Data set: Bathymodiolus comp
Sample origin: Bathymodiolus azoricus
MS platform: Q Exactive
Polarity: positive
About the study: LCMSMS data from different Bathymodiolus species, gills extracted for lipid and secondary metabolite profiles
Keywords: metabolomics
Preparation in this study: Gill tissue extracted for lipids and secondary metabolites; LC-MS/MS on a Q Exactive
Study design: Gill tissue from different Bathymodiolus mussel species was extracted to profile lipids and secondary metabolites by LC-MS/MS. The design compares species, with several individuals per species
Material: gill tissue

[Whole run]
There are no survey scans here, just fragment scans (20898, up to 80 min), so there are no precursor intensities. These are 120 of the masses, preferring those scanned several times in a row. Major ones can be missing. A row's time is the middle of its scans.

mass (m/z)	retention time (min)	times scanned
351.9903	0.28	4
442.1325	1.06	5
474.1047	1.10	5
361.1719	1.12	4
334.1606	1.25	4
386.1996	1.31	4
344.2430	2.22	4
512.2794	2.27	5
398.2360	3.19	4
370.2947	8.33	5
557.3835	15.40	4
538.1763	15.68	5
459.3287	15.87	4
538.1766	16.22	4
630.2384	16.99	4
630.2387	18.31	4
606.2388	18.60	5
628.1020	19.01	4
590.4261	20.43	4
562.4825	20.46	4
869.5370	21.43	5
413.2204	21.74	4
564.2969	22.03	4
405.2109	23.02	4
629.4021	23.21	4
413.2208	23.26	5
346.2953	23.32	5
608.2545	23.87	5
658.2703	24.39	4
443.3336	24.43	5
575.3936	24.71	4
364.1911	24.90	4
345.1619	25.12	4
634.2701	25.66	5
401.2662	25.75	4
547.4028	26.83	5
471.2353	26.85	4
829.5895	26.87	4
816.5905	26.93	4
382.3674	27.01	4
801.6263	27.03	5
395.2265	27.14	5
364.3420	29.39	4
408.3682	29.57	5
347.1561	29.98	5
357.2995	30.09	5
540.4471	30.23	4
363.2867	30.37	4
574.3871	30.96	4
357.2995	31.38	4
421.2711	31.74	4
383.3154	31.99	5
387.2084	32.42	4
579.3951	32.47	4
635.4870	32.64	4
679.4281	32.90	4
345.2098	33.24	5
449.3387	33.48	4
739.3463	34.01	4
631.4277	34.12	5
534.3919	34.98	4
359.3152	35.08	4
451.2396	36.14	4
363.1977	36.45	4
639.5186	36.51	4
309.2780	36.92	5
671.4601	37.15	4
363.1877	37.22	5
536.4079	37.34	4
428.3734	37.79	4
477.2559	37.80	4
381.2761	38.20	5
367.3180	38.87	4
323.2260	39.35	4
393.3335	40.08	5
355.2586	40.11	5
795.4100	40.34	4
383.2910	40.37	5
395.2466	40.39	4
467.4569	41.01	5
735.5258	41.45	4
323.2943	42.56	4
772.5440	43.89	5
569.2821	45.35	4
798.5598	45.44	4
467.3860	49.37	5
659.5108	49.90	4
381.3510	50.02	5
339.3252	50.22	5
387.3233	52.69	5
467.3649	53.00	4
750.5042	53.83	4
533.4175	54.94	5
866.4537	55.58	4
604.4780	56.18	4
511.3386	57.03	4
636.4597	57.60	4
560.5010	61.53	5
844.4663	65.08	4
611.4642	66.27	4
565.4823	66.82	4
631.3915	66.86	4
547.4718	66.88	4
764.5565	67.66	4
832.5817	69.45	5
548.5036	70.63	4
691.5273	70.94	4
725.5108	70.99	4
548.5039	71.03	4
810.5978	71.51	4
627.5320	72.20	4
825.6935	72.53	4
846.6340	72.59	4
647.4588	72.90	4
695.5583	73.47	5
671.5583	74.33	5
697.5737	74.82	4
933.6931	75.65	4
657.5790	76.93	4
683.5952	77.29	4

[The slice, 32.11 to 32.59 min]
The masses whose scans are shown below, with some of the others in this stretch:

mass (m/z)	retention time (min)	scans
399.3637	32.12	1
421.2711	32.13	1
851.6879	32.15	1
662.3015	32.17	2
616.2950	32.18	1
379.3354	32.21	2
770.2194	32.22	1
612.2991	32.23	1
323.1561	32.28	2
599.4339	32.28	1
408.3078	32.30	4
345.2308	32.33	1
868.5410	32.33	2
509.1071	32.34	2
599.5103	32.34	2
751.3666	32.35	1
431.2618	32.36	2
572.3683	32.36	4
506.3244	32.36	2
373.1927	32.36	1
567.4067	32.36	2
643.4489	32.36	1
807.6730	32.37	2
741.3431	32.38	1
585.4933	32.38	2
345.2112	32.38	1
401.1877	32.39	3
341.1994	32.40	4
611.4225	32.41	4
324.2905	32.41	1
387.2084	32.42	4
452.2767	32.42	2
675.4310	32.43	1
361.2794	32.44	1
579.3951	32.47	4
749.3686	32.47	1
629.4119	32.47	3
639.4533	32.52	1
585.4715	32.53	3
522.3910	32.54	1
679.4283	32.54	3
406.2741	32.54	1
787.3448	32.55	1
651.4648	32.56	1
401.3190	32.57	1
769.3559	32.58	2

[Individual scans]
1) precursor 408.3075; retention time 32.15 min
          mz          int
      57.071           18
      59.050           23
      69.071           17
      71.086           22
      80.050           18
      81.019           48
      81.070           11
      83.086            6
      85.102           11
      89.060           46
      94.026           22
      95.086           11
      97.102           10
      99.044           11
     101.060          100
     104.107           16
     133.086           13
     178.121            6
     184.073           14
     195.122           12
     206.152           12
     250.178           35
Fragments with one fitting formula: 101.060 C5H9O2+, 89.060 C4H9O2+, 80.050 C5H6N+, 71.086 C5H11+, 57.071 C4H9+. No formula scored well. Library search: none.

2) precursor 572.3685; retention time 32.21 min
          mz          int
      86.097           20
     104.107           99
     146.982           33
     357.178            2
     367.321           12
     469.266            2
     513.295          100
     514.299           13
Likely formula C28H56NO7P ([M+Na]+, ion C28H56NNaO7P+). (p = 0.98) Class: Glycerophospholipids.

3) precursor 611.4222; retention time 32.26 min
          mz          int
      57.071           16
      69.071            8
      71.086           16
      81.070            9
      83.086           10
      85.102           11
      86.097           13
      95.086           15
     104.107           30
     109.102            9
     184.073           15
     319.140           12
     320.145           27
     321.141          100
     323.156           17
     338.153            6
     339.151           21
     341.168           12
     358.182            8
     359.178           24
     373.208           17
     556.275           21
Fragments with one fitting formula: 104.107 C5H14NO+, 95.086 C7H11+, 86.097 C5H12N+, 71.086 C5H11+, 57.071 C4H9+. No formula scored well. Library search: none.

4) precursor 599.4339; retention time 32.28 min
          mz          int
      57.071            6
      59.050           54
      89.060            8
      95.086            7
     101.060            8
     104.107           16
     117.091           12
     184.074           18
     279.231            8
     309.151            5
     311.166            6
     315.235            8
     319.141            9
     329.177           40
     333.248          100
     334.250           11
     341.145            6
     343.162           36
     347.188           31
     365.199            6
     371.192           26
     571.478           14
Ion formula probably C30H63O11+. This scan alone may not settle the call.

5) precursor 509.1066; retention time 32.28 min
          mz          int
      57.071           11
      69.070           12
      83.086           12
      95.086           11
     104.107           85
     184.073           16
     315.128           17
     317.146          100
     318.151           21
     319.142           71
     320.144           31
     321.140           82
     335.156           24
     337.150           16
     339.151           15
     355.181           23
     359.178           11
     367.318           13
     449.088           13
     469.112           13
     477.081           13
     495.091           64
Mass differences fit CH4O to 477.081, C2H4O2 to 449.088. Fragments with one fitting formula: 104.107 C5H14NO+, 95.086 C7H11+, 83.086 C6H11+, 69.070 C5H9+, 57.071 C4H9+. No formula scored well. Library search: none.

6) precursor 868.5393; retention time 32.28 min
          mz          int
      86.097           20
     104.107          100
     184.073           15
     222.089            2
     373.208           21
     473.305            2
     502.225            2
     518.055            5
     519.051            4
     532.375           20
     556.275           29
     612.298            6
Fragments with one fitting formula: 104.107 C5H14NO+, 86.097 C5H12N+. No formula scored well. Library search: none.

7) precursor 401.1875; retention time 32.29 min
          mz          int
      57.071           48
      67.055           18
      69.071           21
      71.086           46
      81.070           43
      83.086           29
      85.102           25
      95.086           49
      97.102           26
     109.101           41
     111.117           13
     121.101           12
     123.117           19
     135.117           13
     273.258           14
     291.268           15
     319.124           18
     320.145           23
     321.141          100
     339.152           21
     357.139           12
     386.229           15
Fragments with one fitting formula: 109.101 C8H13+, 95.086 C7H11+, 81.070 C6H9+, 71.086 C5H11+, 57.071 C4H9+. Candidate ion formulas, none certain: C23H30O4P+ 0.17. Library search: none.

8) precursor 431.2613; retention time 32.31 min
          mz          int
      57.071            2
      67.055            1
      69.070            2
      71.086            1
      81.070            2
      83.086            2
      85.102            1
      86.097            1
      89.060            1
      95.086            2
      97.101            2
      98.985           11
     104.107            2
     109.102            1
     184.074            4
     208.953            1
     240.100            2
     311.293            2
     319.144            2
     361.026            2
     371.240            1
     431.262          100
Fragments with one fitting formula: 104.107 C5H14NO+, 95.086 C7H11+, 83.086 C6H11+, 69.070 C5H9+, 57.071 C4H9+. No formula scored well. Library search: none.

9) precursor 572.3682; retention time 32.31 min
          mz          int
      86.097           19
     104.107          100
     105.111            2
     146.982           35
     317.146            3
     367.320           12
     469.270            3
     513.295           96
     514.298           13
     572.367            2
Likely formula C28H56NO7P ([M+Na]+, ion C28H56NNaO7P+). (p = 0.98) Class: Glycerophospholipids.

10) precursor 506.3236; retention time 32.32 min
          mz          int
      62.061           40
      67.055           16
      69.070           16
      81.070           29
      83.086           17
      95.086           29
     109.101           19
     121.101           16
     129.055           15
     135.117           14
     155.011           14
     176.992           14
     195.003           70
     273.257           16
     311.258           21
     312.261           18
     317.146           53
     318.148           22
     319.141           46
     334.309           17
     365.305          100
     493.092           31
Assigned ions: 365.305 C23H41O3+, 62.061 C2H8NO+. lysophosphatidylethanolamine; LPE 20:2; C25H48NO7P; [M+H]+. Double-bond position and branching are not determined.

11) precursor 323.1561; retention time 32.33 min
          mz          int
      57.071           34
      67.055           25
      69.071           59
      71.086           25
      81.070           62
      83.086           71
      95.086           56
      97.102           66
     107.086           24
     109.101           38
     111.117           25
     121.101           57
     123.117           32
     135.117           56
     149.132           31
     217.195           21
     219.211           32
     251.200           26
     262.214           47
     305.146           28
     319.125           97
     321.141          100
Mass differences fit H2O to 305.146. Fragments with one fitting formula: 121.101 C9H13+, 97.102 C7H13+, 83.086 C6H11+, 81.070 C6H9+, 69.071 C5H9+. No formula scored well. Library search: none.

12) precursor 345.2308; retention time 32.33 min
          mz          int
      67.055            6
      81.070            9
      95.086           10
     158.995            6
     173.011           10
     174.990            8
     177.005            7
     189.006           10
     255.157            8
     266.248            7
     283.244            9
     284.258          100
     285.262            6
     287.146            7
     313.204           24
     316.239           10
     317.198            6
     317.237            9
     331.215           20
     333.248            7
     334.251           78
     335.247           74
Fragments with one fitting formula: 95.086 C7H11+, 81.070 C6H9+, 67.055 C5H7+. No formula scored well. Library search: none.

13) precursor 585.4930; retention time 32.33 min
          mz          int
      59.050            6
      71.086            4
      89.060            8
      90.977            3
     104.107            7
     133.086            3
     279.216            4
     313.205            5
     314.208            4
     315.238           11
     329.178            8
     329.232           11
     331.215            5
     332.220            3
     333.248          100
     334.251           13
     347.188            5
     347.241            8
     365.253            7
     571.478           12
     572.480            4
Fragments with one fitting formula: 104.107 C5H14NO+, 89.060 C4H9O2+. No formula scored well. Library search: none.

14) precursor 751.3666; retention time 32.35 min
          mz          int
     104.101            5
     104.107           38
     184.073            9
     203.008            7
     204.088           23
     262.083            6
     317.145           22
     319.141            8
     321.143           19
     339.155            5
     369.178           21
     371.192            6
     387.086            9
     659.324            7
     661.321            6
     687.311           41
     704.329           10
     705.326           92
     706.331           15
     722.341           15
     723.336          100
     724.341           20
Mass differences fit C2H4 to 723.336, C2H6O to 705.326. Fragments with one fitting formula: 104.107 C5H14NO+. No formula scored well. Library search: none.

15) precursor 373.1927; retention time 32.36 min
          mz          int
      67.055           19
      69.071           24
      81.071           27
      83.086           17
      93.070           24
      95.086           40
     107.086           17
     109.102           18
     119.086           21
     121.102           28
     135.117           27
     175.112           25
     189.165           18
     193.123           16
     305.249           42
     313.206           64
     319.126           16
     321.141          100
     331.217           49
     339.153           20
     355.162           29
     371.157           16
Fragments with one fitting formula: 135.117 C10H15+, 121.102 C9H13+, 95.086 C7H11+, 81.071 C6H9+, 69.071 C5H9+. No formula scored well. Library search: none.

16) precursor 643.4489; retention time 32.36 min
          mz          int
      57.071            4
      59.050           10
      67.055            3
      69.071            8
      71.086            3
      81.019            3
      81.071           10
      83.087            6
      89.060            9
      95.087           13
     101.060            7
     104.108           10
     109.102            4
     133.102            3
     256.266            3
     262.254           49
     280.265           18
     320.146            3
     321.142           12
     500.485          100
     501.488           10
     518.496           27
Fragments with one fitting formula: 104.108 C5H14NO+, 101.060 C5H9O2+, 89.060 C4H9O2+, 81.071 C6H9+. No formula scored well. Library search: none.

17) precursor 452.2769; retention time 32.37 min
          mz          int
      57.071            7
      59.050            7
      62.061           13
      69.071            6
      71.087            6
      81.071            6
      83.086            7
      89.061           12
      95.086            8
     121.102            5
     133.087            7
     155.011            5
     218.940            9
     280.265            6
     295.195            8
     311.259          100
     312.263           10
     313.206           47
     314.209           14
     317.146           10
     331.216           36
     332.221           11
lysophosphatidylethanolamine; LPE 16:1; C21H42NO7P; [M+H]+.

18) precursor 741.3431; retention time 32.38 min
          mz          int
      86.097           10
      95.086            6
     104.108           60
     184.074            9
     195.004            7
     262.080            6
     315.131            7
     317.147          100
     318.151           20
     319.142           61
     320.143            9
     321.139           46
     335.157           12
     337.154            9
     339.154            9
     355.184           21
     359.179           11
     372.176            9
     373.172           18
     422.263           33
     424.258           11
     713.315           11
Mass differences fit C2H4 to 713.315. Fragments with one fitting formula: 104.108 C5H14NO+, 95.086 C7H11+, 86.097 C5H12N+. No formula scored well. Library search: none.

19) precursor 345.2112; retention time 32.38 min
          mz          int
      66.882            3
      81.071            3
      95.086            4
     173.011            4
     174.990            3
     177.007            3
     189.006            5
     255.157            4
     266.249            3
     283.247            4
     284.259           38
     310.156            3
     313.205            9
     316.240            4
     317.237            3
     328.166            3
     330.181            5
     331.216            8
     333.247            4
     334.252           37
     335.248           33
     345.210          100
Fragments with one fitting formula: 95.086 C7H11+, 81.071 C6H9+. No formula scored well. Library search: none.

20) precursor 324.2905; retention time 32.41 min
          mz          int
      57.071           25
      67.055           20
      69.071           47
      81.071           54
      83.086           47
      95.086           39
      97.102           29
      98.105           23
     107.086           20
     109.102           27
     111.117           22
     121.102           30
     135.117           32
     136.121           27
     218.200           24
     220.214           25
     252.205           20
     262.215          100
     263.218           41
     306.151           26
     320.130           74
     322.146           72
Likely formula C20H34O2 ([M+NH4]+, ion C20H38NO2+).

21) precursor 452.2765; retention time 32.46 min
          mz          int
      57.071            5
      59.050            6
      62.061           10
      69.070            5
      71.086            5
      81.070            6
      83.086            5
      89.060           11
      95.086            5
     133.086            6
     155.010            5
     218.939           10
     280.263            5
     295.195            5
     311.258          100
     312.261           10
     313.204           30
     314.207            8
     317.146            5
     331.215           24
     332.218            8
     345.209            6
Lipid: LPE 16:1 (C21H42NO7P, [M+H]+).

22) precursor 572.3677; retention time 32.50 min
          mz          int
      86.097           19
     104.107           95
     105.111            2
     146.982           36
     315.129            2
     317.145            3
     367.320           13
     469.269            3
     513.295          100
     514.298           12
Likely formula C28H56NO7P ([M+Na]+, ion C28H56NNaO7P+). (p = 0.98) Class: Glycerophospholipids.

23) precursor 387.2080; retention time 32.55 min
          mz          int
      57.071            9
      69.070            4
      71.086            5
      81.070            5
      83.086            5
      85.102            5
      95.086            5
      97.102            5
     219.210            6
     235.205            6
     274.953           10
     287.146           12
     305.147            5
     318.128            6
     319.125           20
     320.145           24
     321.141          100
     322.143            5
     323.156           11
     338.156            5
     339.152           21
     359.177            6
Fragments with one fitting formula: 97.102 C7H13+, 95.086 C7H11+, 83.086 C6H11+, 71.086 C5H11+, 57.071 C4H9+. Candidate ion formulas, none certain: C22H28FN2O3+ 0.25. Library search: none.

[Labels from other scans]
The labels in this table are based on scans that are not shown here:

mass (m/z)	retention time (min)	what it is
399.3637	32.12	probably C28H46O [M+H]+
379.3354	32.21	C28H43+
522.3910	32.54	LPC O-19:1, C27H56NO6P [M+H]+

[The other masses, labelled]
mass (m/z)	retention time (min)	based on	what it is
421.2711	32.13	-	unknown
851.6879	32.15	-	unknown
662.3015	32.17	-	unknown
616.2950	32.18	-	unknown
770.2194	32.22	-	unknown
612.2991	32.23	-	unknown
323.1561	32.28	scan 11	unknown
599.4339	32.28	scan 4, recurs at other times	tentatively C30H63O11+ (perhaps background, or a peak's tail)
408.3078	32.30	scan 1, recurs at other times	unknown (perhaps background, or a peak's tail)
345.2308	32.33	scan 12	unknown
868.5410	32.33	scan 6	unknown
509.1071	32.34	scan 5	unknown
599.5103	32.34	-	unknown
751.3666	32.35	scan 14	unknown
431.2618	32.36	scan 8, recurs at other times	unknown (perhaps background, or a peak's tail)
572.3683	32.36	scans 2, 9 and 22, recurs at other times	probably C28H56NO7P [M+Na]+ (perhaps background, or a peak's tail)
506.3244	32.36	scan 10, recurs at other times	LPE 20:2, C25H48NO7P [M+H]+ (perhaps background, or a peak's tail)
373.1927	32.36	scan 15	unknown
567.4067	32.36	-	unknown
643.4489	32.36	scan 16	unknown
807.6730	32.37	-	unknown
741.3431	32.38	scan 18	unknown
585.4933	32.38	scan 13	unknown
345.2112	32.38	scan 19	unknown
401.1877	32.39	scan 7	unknown
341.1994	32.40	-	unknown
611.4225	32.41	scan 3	unknown
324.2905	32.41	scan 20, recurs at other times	probably C20H34O2 [M+NH4]+ (perhaps background, or a peak's tail)
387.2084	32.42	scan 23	unknown
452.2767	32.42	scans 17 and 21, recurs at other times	LPE 16:1, C21H42NO7P [M+H]+ (perhaps background, or a peak's tail)
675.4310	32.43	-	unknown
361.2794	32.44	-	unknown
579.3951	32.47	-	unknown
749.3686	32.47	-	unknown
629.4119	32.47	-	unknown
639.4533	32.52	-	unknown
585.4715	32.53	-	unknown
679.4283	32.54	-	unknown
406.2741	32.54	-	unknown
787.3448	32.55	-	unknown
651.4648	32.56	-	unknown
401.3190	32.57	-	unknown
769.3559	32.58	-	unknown